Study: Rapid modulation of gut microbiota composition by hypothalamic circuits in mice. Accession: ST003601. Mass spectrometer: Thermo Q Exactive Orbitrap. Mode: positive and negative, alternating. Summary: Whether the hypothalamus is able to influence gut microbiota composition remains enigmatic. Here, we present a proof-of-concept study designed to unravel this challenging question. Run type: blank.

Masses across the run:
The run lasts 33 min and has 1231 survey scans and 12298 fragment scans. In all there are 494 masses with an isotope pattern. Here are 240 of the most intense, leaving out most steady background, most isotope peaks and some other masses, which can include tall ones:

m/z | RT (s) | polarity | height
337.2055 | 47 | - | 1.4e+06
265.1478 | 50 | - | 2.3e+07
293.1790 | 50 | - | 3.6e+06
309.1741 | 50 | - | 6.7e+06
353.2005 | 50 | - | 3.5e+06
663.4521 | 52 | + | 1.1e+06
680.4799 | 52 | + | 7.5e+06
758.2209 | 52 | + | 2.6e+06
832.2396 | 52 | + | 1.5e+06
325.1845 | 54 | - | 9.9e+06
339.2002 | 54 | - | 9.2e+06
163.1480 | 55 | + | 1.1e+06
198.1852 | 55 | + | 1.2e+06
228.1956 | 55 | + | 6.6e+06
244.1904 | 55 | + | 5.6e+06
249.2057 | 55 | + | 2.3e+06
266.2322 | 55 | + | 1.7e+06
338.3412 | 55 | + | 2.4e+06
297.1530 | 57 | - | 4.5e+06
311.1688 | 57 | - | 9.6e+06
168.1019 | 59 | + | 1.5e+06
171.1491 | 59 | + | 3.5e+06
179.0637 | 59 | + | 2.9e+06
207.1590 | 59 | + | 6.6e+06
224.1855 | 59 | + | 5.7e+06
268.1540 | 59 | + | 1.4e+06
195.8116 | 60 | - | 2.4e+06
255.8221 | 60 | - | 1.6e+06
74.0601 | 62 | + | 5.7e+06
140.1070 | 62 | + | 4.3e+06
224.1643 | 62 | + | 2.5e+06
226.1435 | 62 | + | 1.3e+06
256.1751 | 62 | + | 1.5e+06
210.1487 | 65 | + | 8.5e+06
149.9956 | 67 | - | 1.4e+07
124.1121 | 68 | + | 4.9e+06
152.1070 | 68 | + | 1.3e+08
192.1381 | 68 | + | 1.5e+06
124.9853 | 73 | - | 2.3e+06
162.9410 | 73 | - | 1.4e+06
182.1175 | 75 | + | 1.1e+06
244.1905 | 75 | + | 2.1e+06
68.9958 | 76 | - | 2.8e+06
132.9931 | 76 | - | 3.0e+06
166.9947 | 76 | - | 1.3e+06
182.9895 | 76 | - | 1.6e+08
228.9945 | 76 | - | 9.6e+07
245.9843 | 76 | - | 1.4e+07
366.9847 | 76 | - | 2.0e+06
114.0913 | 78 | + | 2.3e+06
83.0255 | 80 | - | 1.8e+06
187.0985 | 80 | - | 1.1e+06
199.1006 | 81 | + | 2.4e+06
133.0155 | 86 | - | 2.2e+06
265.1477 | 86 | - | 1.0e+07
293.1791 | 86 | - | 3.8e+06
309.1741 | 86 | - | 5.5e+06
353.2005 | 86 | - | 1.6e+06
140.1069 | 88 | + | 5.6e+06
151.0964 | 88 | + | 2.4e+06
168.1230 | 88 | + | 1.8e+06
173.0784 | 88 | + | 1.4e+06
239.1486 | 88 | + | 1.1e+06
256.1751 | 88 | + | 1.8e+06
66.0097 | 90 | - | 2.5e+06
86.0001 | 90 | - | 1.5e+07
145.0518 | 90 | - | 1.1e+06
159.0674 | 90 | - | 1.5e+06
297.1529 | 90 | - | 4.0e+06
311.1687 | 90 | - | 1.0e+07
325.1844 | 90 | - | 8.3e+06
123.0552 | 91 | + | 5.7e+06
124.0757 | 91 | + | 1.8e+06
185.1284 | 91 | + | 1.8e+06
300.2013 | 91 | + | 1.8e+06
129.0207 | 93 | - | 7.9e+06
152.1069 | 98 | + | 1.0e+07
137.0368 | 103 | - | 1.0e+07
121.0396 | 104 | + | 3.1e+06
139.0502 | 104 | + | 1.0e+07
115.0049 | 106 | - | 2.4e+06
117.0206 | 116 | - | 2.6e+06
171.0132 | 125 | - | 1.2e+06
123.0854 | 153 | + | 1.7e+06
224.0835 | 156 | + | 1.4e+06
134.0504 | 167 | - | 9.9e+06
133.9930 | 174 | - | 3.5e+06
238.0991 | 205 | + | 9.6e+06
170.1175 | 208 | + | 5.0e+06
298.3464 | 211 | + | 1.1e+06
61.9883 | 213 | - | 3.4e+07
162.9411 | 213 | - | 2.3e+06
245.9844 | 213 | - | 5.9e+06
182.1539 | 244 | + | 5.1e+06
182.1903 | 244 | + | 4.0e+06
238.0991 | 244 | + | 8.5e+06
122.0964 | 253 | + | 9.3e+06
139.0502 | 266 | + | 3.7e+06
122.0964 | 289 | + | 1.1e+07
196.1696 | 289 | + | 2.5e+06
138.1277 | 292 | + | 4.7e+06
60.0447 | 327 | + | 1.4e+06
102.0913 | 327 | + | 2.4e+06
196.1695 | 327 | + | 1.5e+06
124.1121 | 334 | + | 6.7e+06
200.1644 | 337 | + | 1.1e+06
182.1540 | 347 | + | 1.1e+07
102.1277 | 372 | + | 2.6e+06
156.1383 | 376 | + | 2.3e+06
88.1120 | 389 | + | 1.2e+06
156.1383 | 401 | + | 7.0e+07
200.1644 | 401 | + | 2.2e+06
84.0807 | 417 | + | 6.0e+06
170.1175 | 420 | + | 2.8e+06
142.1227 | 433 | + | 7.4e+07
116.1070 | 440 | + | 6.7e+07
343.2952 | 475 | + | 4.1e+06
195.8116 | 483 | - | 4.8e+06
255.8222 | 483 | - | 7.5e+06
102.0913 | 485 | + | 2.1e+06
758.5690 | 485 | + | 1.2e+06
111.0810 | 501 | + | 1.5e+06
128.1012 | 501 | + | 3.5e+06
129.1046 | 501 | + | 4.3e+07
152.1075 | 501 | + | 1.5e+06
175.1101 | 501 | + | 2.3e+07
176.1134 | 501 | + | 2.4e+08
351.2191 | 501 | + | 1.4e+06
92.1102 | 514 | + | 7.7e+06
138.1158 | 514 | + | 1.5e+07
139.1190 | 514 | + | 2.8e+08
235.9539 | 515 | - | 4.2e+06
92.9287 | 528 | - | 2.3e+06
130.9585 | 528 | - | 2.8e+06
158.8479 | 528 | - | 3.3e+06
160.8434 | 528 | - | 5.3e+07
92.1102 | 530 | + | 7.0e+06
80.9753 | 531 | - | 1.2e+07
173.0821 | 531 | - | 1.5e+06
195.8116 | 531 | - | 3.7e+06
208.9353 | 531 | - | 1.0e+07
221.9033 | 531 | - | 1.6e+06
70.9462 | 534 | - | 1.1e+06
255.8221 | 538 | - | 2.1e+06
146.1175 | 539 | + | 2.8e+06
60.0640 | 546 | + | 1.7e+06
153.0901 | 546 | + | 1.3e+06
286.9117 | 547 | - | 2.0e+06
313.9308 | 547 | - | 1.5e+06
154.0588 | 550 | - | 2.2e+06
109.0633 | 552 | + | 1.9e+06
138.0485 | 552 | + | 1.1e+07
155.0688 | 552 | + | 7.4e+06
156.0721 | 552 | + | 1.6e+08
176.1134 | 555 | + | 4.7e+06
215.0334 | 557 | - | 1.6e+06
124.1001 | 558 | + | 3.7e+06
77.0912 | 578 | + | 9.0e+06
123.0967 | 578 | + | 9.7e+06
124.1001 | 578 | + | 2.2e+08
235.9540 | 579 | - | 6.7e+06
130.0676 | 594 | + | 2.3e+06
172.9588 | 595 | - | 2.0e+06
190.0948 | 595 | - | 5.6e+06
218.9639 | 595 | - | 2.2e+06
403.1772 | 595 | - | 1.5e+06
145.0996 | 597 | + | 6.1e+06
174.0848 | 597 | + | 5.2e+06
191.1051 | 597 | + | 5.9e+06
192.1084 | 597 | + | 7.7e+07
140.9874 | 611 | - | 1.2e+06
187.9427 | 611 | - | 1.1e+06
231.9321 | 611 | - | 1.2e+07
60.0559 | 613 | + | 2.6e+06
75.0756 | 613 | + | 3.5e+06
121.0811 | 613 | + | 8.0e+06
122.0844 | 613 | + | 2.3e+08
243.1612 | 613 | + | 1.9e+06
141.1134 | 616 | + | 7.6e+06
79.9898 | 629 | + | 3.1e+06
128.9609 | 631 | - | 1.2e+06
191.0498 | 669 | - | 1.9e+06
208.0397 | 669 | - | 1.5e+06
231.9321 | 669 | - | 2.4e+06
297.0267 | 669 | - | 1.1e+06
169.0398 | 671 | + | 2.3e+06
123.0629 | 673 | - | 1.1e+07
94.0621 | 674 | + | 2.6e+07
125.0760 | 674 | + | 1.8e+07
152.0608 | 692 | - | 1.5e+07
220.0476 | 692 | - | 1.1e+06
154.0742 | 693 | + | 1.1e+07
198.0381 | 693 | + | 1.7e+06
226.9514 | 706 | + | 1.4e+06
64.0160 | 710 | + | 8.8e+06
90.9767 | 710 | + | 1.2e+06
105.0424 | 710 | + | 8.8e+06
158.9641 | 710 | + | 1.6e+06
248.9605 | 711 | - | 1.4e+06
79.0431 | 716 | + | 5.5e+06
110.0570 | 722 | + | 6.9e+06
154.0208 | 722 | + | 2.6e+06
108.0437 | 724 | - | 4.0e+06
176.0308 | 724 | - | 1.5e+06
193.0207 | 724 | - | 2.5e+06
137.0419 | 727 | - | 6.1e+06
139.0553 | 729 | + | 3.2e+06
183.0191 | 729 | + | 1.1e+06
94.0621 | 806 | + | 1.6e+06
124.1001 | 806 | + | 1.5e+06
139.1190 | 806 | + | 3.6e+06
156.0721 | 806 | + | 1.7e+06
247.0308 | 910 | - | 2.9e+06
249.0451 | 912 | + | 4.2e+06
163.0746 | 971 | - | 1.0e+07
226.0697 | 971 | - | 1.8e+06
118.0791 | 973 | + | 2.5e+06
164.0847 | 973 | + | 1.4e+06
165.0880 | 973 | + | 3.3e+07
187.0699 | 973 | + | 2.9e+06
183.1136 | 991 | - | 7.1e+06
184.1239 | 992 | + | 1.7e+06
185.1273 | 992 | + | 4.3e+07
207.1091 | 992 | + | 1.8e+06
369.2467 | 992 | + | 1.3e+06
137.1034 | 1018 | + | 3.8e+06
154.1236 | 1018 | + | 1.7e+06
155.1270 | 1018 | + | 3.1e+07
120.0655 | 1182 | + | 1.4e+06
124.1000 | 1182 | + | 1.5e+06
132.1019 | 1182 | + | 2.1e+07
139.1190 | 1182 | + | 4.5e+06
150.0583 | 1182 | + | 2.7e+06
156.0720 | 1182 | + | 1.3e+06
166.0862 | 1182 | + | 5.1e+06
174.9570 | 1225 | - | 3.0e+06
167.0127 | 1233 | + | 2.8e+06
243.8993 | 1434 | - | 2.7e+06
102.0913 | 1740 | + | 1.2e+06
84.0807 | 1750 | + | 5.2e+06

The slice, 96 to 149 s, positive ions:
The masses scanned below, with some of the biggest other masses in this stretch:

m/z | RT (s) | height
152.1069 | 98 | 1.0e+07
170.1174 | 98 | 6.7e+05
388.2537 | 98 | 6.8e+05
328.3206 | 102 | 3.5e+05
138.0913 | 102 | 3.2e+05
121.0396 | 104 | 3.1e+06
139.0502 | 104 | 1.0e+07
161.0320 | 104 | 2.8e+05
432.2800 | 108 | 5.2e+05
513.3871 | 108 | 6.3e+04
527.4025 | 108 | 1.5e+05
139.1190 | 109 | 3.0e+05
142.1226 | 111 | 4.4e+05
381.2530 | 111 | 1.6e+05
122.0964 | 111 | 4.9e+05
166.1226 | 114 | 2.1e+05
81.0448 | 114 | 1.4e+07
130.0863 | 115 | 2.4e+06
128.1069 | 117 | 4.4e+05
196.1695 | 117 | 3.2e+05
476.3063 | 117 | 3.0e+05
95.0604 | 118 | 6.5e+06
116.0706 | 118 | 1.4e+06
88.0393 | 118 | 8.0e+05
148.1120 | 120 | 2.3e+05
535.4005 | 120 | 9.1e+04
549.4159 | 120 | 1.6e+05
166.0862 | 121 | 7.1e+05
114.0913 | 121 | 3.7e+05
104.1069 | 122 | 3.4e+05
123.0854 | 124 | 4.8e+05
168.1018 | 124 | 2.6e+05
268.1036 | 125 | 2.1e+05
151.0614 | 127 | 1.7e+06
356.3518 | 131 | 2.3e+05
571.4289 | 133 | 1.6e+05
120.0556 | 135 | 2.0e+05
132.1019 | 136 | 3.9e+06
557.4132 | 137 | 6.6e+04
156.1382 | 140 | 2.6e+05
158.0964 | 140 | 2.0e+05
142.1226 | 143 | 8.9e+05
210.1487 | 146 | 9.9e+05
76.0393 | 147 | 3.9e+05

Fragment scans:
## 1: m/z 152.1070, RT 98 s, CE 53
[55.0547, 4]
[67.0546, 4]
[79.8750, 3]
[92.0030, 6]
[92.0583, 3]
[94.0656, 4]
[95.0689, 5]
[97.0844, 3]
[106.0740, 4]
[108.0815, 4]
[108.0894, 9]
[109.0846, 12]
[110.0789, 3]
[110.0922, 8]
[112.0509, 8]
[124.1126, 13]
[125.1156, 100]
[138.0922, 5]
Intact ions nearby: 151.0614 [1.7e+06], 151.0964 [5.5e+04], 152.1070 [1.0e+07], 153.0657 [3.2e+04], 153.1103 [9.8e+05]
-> Ion formula C9H14NO+; adduct and structure open. This scan alone may not settle the call. Much of the strong signal is not assigned to this ion.

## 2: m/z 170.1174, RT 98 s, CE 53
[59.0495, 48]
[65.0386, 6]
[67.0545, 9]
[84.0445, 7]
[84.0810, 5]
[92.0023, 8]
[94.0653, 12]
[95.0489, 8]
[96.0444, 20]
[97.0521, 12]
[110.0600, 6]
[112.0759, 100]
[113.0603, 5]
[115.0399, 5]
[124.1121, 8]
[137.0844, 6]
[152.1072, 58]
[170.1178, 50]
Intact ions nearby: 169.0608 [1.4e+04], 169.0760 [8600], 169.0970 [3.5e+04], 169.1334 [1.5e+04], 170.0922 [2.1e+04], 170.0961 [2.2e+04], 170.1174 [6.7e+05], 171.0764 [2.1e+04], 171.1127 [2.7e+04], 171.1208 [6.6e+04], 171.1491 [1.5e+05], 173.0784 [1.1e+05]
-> Likely formula C9H15NO2 ([M+H]+, ion C9H16NO2+). Confidence 0.97.
Annotated peaks: 170.1178 C9H16NO2+ precursor; 152.1072 C9H14NO+; 124.1121 C8H14N+; 113.0603 C6H9O2+; 112.0759 C6H10NO+; 110.0600 C6H8NO+; 96.0444 C5H6NO+; 95.0489 C6H7O+; 94.0653 C6H8N+; 84.0810 C5H10N+; 84.0445 C4H6NO+; 67.0545 C5H7+; 65.0386 C5H5+; 59.0495 C3H7O+

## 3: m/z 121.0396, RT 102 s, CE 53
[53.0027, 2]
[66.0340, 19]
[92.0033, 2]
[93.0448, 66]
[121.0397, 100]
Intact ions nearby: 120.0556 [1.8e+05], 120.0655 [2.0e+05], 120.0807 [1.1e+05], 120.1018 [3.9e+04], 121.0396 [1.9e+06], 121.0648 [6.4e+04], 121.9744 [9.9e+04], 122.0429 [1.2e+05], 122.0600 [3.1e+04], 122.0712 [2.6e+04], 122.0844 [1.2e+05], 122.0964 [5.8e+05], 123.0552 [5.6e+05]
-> Likely formula C6H4N2O ([M+H]+, ion C6H5N2O+). Confidence 0.91.
Annotated peaks: 121.0397 C6H5N2O+ precursor; 93.0448 C5H5N2+; 66.0340 C4H4N+

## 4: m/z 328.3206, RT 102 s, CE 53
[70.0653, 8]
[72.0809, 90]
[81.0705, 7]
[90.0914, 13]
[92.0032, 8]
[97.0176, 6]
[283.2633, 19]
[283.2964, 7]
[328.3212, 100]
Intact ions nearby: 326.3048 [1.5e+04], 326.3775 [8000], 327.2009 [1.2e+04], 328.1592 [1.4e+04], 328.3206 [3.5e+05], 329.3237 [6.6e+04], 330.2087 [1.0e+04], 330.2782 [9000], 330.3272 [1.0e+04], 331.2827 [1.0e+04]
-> Likely formula C20H41NO2 ([M+H]+, ion C20H42NO2+). Confidence 0.96. Likely class: Fatty Acyls.
Annotated peaks: 328.3212 C20H42NO2+ precursor; 283.2633 C18H35O2+; 90.0914 C4H12NO+; 81.0705 C6H9+; 72.0809 C4H10N+; 70.0653 C4H8N+
Chance of each structure for C20H41NO2 [M+H]+: 2-(dimethylamino)ethyl hexadecanoate, CCCCCCCCCCCCCCCC(=O)OCCN(C)C, p=0.16; 1-(dimethylamino)ethyl hexadecanoate, CCCCCCCCCCCCCCCC(=O)OC(C)N(C)C, p=0.09; none of these, p=0.75

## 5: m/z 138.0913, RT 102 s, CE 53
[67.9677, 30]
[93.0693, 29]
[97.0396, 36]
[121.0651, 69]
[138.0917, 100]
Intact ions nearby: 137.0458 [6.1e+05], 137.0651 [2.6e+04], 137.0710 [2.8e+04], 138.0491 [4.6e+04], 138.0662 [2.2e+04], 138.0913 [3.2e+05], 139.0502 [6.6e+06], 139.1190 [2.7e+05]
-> Ion formula C8H12NO+; adduct and structure open. Confidence 1.00.
Annotated peaks: 138.0917 C8H12NO+ precursor; 121.0651 C8H9O+; 93.0693 C7H9+

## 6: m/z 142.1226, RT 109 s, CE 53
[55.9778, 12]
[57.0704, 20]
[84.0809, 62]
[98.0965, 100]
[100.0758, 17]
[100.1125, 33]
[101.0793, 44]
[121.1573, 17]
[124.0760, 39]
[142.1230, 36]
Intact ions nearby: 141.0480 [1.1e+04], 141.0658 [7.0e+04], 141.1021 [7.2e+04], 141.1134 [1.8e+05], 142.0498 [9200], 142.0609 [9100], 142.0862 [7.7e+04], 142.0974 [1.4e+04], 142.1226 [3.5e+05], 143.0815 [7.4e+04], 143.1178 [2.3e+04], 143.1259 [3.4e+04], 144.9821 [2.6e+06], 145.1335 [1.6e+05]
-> Ion formula C8H16NO+; adduct and structure open. Confidence 0.99.
Annotated peaks: 142.1230 C8H16NO+ precursor; 100.1125 C6H14N+; 100.0758 C5H10NO+; 98.0965 C6H12N+; 84.0809 C5H10N+; 57.0704 C4H9+
Chance of each structure: 1-(1-methylpiperidin-1-ium-1-yl)ethanone, CC(=O)[N+]1(C)CCCCC1 as [M]+, p=0.16; 2-(1-methylpiperidin-1-ium-1-yl)acetaldehyde, C[N+]1(CC=O)CCCCC1 as [M]+, p=0.06; 1-piperidin-1-ylpropan-2-one, CC(=O)CN1CCCCC1 as [M+H]+, p=0.05; none of these, p=0.73

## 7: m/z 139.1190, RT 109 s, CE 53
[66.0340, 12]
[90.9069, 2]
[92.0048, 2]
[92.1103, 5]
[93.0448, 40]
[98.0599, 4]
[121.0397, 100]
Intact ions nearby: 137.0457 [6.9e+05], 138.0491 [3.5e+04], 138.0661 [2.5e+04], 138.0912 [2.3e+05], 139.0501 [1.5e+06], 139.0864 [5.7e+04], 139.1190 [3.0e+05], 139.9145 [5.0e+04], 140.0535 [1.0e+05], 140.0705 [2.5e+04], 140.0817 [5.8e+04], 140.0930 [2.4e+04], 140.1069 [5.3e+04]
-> No formula scored well. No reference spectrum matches. The spectrum may be mixed.

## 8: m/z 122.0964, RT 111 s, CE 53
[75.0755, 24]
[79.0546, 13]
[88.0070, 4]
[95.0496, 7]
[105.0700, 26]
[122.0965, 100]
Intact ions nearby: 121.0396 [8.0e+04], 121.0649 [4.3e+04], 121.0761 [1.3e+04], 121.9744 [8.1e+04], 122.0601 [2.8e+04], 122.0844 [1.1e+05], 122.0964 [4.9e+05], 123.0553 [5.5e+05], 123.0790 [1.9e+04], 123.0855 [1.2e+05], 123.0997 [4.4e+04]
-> Ion formula C8H12N+; adduct and structure open. Confidence 1.00.
Annotated peaks: 122.0965 C8H12N+ precursor; 105.0700 C8H9+; 79.0546 C6H7+

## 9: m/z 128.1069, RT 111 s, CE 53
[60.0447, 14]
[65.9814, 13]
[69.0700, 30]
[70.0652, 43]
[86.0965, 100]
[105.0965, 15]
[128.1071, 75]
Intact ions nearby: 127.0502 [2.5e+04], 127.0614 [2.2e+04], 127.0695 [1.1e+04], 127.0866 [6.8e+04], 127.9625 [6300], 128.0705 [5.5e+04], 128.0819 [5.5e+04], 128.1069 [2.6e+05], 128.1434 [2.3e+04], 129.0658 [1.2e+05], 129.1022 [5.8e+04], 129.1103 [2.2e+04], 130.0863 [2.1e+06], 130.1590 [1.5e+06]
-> Ion formula C7H14NO+; adduct and structure open. Confidence 0.99.
Annotated peaks: 128.1071 C7H14NO+ precursor; 86.0965 C5H12N+; 70.0652 C4H8N+; 69.0700 C5H9+; 60.0447 C2H6NO+
Chance of each structure for C7H13NO [M+H]+: N-pent-4-enylacetamide, C=CCCCNC(C)=O, p=0.15; N-[(E)-pent-2-en-2-yl]acetamide, CCC=C(C)NC(C)=O, p=0.03; none of these, p=0.82

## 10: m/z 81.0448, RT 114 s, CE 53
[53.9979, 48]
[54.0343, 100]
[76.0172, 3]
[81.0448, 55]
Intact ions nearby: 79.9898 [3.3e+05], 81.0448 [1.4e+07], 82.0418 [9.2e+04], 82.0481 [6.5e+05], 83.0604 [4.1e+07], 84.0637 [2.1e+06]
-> Likely formula C4H4N2 ([M+H]+, ion C4H5N2+). Confidence 0.90.
Annotated peaks: 81.0448 C4H5N2+ precursor; 54.0343 C3H4N+

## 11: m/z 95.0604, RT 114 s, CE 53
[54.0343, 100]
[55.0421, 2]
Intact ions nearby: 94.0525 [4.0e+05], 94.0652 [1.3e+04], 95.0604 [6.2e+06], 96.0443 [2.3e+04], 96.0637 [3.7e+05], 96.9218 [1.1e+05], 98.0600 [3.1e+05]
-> Ion formula C5H7N2+; adduct and structure open. Confidence 1.00.
Annotated peaks: 54.0343 C3H4N+

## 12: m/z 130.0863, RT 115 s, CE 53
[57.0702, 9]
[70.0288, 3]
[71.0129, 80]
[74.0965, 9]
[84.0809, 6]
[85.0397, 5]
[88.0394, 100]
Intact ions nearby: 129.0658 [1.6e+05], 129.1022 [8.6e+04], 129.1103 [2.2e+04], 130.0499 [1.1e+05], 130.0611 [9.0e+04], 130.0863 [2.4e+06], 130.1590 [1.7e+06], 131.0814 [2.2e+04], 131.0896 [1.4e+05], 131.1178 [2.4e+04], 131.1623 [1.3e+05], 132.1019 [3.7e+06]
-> Likely formula C6H11NO2 ([M+H]+, ion C6H12NO2+). Confidence 0.95.
Annotated peaks: 88.0394 C3H6NO2+; 84.0809 C5H10N+; 74.0965 C4H12N+; 71.0129 C3H3O2+; 57.0702 C4H9+
Chance of each structure for C6H11NO2 [M+H]+: CC(C)NC(=O)C=CO (in silico), p=0.09; 3-propoxyprop-2-enamide, CCCOC=CC(N)=O, p=0.03; 3-hydroxy-N-propylprop-2-enamide, CCCNC(=O)C=CO, p=0.03; none of these, p=0.85

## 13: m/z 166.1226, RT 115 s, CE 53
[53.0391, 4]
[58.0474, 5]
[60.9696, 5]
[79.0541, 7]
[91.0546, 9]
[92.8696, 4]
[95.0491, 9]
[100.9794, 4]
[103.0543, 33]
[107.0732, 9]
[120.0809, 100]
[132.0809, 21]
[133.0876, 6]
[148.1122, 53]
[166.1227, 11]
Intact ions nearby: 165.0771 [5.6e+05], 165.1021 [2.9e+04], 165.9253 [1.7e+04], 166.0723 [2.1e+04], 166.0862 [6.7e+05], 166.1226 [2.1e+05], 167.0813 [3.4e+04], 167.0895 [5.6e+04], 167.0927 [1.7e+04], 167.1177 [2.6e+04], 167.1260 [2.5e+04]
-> Ion formula C10H16NO+; adduct and structure open. Confidence 0.98.
Annotated peaks: 166.1227 C10H16NO+ precursor; 148.1122 C10H14N+; 132.0809 C9H10N+; 120.0809 C8H10N+; 103.0543 C8H7+; 95.0491 C6H7O+; 91.0546 C7H7+; 79.0541 C6H7+; 53.0391 C4H5+

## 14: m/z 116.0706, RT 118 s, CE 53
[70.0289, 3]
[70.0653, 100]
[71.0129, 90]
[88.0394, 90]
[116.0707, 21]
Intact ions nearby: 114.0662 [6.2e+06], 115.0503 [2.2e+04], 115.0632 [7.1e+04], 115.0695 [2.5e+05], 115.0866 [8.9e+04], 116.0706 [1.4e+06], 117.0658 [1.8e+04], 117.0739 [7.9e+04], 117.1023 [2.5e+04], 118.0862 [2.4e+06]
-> Likely formula C5H9NO2 ([M+H]+, ion C5H10NO2+). Confidence 0.97.
Annotated peaks: 116.0707 C5H10NO2+ precursor; 88.0394 C3H6NO2+; 71.0129 C3H3O2+; 70.0653 C4H8N+

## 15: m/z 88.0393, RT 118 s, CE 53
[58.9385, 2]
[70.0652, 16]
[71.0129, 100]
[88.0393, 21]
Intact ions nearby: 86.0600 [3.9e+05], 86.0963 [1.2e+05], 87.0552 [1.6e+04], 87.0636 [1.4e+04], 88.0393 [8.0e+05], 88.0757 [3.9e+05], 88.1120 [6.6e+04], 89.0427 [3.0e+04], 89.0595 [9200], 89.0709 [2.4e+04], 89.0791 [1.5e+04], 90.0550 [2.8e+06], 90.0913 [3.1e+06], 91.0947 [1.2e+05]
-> Ion formula C3H6NO2+; adduct and structure open. Confidence 1.00.
Annotated peaks: 88.0393 C3H6NO2+ precursor; 71.0129 C3H3O2+

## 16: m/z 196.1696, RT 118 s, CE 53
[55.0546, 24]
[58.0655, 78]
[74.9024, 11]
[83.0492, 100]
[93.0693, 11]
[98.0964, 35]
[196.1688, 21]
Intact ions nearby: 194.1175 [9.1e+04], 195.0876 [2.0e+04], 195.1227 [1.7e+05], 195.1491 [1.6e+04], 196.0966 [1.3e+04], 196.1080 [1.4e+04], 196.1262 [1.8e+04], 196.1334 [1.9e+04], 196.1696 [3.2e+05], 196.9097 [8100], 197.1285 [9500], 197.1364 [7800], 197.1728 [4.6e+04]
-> Ion formula C12H22NO+; adduct and structure open. Confidence 0.99.
Annotated peaks: 196.1688 C12H22NO+ precursor; 98.0964 C6H12N+; 93.0693 C7H9+; 83.0492 C5H7O+; 58.0655 C3H8N+; 55.0546 C4H7+

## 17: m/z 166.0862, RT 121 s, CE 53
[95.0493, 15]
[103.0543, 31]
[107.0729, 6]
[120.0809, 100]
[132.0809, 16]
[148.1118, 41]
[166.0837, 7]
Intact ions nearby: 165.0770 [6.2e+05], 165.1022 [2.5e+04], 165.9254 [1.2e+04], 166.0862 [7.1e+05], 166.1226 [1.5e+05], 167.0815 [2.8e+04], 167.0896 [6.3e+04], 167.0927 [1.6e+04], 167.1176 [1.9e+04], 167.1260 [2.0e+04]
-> [M+H]+ of C9H11NO2: Phenylalanine, NC(Cc1ccccc1)C(=O)O. Confidence 0.90. Likely class: Carboxylic acids and derivatives.
Annotated peaks: 120.0809 C8H10N+ phenylalanine immonium; 103.0543 C8H7+; 95.0493 C6H7O+
Chance of each structure for C9H11NO2 [M+H]+: Phenylalanine, NC(Cc1ccccc1)C(=O)O, p=0.90; none of these, p=0.10

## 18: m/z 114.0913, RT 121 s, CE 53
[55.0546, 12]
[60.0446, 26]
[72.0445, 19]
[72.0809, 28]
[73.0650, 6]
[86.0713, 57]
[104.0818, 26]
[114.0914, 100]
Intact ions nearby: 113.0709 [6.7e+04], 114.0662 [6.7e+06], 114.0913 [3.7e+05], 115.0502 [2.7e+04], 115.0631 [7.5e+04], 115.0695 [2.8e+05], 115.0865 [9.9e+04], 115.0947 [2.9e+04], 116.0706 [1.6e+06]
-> Likely formula C6H11NO ([M+H]+, ion C6H12NO+). Confidence 0.72. The spectrum may be mixed.
Annotated peaks: 114.0914 C6H12NO+ precursor; 73.0650 C4H9O+; 72.0809 C4H10N+; 72.0445 C3H6NO+; 60.0446 C2H6NO+; 55.0546 C4H7+

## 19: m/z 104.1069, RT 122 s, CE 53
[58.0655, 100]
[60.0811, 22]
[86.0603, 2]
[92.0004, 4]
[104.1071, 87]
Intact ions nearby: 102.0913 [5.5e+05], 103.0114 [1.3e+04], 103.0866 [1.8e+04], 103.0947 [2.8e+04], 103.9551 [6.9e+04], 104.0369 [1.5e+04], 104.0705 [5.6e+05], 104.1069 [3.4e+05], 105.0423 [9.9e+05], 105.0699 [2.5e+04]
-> Ion formula C5H14NO+; adduct and structure open. Confidence 1.00. Likely class: Organonitrogen compounds.
Annotated peaks: 104.1071 C5H14NO+ precursor; 60.0811 C3H10N+; 58.0655 C3H8N+

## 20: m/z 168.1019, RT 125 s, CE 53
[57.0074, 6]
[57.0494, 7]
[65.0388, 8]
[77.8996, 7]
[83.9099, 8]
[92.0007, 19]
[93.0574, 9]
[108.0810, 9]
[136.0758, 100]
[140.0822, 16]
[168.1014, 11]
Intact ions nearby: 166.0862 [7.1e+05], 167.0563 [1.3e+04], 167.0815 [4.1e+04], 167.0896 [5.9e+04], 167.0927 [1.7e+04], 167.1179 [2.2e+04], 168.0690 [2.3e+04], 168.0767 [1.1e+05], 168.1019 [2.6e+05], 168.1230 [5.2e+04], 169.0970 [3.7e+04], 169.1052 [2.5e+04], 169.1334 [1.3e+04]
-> Likely formula C9H13NO2 ([M+H]+, ion C9H14NO2+). Confidence 0.77.
Annotated peaks: 168.1014 C9H14NO2+ precursor; 136.0758 C8H10NO+; 108.0810 C7H10N+; 65.0388 C5H5+

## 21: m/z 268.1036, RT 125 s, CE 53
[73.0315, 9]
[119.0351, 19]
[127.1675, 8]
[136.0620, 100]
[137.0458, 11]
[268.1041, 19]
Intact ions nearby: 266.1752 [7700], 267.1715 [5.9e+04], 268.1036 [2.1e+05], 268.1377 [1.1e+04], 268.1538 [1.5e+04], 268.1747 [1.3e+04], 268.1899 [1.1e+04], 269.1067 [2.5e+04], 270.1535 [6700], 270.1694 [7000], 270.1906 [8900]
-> [M+H]+ of C10H13N5O4, probably Adenosine, Nc1ncnc2c1ncn2C1OC(CO)C(O)C1O. Confidence 0.84.
Annotated peaks: 268.1041 C10H14N5O4+ precursor; 137.0458 C5H5N4O+; 136.0620 C5H6N5+ protonated adenine; 119.0351 C5H3N4+
Chance of each structure for C10H13N5O4 [M+H]+: Adenosine, Nc1ncnc2c1ncn2C1OC(CO)C(O)C1O, p=0.84; none of these, p=0.16

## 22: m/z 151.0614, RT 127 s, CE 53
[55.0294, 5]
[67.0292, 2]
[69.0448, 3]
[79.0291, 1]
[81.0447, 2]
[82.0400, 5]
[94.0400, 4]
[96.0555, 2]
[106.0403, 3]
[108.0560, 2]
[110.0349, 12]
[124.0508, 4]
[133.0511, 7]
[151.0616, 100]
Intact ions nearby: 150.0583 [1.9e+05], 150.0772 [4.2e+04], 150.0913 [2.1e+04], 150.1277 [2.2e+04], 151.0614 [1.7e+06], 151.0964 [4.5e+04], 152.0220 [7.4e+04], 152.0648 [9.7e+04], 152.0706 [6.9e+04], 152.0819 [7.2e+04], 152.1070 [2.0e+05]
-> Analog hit: 3-methyladenine | Cn1cnc(N)c2ncnc1-2 | [M+H]+ | delta +0.9840 | +O -HN. That gives C6H6N4O ([M+H]+). The formula is firmer than the structure.
Annotated peaks: 151.0616 C6H7N4O+ precursor; 133.0511 C6H5N4+; 124.0508 C5H6N3O+; 110.0349 C4H4N3O+; 108.0560 C5H6N3+; 106.0403 C5H4N3+; 96.0555 C4H6N3+; 94.0400 C4H4N3+; 82.0400 C3H4N3+; 79.0291 C4H3N2+; 69.0448 C3H5N2+; 55.0294 C2H3N2+

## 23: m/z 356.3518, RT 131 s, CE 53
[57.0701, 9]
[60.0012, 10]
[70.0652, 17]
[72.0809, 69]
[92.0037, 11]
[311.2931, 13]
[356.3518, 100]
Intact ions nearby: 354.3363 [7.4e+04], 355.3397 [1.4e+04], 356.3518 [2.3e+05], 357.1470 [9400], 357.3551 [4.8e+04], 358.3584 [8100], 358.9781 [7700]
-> Likely formula C22H45NO2 ([M+H]+, ion C22H46NO2+). Confidence 0.96.
Annotated peaks: 356.3518 C22H46NO2+ precursor; 72.0809 C4H10N+; 70.0652 C4H8N+; 57.0701 C4H9+
Chance of each structure for C22H45NO2 [M+H]+: 2-(dimethylamino)ethyl octadecanoate, CCCCCCCCCCCCCCCCCC(=O)OCCN(C)C, p=0.28; 1-(dimethylamino)ethyl octadecanoate, CCCCCCCCCCCCCCCCCC(=O)OC(C)N(C)C, p=0.04; none of these, p=0.68

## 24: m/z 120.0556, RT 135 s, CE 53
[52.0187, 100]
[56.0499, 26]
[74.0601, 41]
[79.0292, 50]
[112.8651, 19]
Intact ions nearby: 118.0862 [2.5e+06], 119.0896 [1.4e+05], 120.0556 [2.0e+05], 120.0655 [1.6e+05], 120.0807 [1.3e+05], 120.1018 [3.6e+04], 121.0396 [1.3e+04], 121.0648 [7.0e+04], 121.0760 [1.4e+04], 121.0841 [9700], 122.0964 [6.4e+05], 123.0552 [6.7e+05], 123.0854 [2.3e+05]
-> Ion formula C6H6N3+; adduct and structure open. Confidence 0.99.
Annotated peaks: 79.0292 C4H3N2+; 52.0187 C3H2N+

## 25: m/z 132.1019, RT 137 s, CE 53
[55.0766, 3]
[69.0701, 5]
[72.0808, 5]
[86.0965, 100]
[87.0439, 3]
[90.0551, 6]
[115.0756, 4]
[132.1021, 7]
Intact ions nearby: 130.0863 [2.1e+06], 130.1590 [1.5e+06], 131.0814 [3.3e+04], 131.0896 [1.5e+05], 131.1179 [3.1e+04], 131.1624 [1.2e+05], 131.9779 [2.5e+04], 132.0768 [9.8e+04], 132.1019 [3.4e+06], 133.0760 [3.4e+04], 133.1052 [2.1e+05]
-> Likely formula C6H13NO2 ([M+H]+, ion C6H14NO2+). Confidence 0.98.
Annotated peaks: 132.1021 C6H14NO2+ precursor; 115.0756 C6H11O2+; 90.0551 C3H8NO2+; 86.0965 C5H12N+; 72.0808 C4H10N+; 69.0701 C5H9+
Chance of each structure for C6H13NO2 [M+H]+: 2-(propylamino)propanoic acid, CCCNC(C)C(=O)O, p=0.10; Leucine, CC(C)CC(N)C(=O)O, p=0.09; none of these, p=0.81

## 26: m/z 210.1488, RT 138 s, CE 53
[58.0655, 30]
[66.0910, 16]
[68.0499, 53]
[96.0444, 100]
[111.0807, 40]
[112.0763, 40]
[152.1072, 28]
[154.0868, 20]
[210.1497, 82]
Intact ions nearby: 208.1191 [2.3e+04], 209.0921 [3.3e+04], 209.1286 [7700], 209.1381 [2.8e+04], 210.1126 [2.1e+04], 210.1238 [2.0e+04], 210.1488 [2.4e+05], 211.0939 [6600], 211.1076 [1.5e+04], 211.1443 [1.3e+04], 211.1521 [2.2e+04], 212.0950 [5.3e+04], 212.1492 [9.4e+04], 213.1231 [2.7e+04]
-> Ion formula C12H20NO2+; adduct and structure open. Confidence 0.99.
Annotated peaks: 210.1497 C12H20NO2+ precursor; 154.0868 C8H12NO2+; 152.1072 C9H14NO+; 112.0763 C6H10NO+; 111.0807 C7H11O+; 96.0444 C5H6NO+; 68.0499 C4H6N+; 58.0655 C3H8N+

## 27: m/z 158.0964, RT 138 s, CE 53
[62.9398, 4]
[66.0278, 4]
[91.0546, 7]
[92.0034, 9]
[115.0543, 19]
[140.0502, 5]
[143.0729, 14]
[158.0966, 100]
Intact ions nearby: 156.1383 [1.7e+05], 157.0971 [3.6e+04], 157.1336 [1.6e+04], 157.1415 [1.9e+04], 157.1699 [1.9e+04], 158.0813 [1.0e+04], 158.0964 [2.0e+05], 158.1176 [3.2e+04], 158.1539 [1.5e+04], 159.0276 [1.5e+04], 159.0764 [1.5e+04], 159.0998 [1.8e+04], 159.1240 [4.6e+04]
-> Likely formula C11H11N ([M+H]+, ion C11H12N+). Confidence 0.84.
Annotated peaks: 158.0966 C11H12N+ precursor; 143.0729 C10H9N+•; 115.0543 C9H7+; 91.0546 C7H7+
Chance of each structure for C11H11N [M+H]+: 2,6-Dimethylquinoline, Cc1ccc2nc(C)ccc2c1, p=0.11; 2,4-dimethylquinoline, Cc1cc(C)c2ccccc2n1, p=0.08; 2,7-dimethylquinoline, Cc1ccc2ccc(C)nc2c1, p=0.06; 2,8-dimethylquinoline, Cc1ccc2cccc(C)c2n1, p=0.05; none of these, p=0.70

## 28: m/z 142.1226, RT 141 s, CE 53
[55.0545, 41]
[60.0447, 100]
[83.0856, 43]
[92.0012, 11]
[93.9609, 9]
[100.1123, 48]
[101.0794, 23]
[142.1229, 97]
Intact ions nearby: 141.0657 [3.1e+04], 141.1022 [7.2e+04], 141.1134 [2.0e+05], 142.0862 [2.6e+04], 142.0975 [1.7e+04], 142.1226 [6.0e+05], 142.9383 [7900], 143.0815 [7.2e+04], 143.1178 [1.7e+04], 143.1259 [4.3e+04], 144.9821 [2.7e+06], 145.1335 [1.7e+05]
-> Ion formula C8H16NO+; adduct and structure open. Confidence 0.99.
Annotated peaks: 142.1229 C8H16NO+ precursor; 100.1123 C6H14N+; 83.0856 C6H11+; 60.0447 C2H6NO+; 55.0545 C4H7+

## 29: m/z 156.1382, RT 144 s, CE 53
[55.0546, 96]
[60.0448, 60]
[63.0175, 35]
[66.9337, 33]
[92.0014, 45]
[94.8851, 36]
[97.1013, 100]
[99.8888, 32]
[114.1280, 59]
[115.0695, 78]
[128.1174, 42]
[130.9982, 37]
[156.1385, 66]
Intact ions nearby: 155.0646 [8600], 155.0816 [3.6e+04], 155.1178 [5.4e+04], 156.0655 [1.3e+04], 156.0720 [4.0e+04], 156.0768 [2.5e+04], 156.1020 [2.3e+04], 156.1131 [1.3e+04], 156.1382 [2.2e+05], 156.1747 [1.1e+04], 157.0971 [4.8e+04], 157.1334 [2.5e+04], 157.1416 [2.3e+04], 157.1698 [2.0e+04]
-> Ion formula C9H18NO+; adduct and structure open.

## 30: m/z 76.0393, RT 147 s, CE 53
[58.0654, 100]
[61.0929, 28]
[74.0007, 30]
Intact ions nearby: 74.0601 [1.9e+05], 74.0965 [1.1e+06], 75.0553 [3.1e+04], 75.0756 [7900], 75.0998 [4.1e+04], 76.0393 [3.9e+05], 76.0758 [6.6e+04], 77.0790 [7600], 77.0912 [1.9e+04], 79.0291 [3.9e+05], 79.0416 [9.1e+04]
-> Tentative composition C2H6NO2+. Much of the strong signal is not assigned to this ion.

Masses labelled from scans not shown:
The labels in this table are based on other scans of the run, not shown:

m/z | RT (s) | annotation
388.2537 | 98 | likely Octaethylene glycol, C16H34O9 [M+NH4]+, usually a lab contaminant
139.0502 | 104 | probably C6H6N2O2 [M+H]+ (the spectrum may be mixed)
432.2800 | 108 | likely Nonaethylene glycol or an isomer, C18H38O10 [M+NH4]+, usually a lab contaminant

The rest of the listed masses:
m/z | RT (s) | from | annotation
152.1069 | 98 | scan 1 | probably C9H14NO+ (the spectrum may be mixed), in a PEG-type series, so probably a contaminant
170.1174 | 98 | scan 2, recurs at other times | probably C9H15NO2 [M+H]+ (perhaps background, or a peak's tail)
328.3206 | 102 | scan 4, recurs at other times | probably C20H41NO2 [M+H]+ (perhaps background, or a peak's tail)
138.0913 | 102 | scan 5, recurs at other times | C8H12NO+ (perhaps background, or a peak's tail)
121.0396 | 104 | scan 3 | probably C6H4N2O [M+H]+
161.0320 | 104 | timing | probably [M+Na]+ of the molecule that gives 139.0502 (C6H6N2O2)
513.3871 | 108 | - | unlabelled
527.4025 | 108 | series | probably an ethoxylated polymer, in a series with steps of C2H4O
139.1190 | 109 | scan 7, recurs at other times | unlabelled (perhaps background, or a peak's tail)
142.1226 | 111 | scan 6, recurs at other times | C8H16NO+ (perhaps background, or a peak's tail)
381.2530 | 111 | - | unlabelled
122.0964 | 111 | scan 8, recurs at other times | C8H12N+ (perhaps background, or a peak's tail)
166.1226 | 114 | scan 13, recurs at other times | C10H16NO+ (perhaps background, or a peak's tail)
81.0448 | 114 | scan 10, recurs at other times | probably C4H4N2 [M+H]+ (perhaps background, or a peak's tail)
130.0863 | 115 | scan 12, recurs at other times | probably C6H11NO2 [M+H]+ (perhaps background, or a peak's tail)
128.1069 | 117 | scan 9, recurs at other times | C7H14NO+ (perhaps background, or a peak's tail)
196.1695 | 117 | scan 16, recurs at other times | C12H22NO+ (perhaps background, or a peak's tail)
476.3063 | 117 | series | probably an ethoxylated polymer, in a series with steps of C2H4O
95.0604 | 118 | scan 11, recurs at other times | C5H7N2+ (perhaps background, or a peak's tail)
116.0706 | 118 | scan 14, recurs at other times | probably C5H9NO2 [M+H]+ (perhaps background, or a peak's tail)
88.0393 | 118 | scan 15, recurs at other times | C3H6NO2+ (perhaps background, or a peak's tail)
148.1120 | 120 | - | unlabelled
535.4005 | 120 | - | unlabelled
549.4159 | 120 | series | probably an ethoxylated polymer, in a series with steps of C2H4O
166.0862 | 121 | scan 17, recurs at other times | Phenylalanine, C9H11NO2 [M+H]+ (perhaps background, or a peak's tail)
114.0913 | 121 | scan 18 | probably C6H11NO [M+H]+ (the spectrum may be mixed)
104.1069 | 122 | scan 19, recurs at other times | C5H14NO+ (perhaps background, or a peak's tail)
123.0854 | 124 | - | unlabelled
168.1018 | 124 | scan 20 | probably C9H13NO2 [M+H]+
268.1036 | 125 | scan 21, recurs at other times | likely Adenosine, C10H13N5O4 [M+H]+ (perhaps background, or a peak's tail)
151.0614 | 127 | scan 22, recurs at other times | probably C6H6N4O [M+H]+ (perhaps background, or a peak's tail)
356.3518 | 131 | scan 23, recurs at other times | probably C22H45NO2 [M+H]+ (perhaps background, or a peak's tail)
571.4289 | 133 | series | probably an ethoxylated polymer, in a series with steps of C2H4O
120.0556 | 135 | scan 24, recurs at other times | C6H6N3+ (perhaps background, or a peak's tail)
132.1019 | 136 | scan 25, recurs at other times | probably C6H13NO2 [M+H]+ (perhaps background, or a peak's tail)
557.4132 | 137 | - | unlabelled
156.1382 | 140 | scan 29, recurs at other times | probably C9H18NO+ (perhaps background, or a peak's tail)
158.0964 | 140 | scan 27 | probably C11H11N [M+H]+
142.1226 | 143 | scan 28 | C8H16NO+
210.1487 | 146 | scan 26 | C12H20NO2+
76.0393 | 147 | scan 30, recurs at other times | tentatively C2H6NO2+ (the spectrum may be mixed) (perhaps background, or a peak's tail)

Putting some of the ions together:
- At 104 s, 2 masses probably come from one molecule, C6H6N2O2: 139.0502 [M+H]+ and 161.0320 [M+Na]+.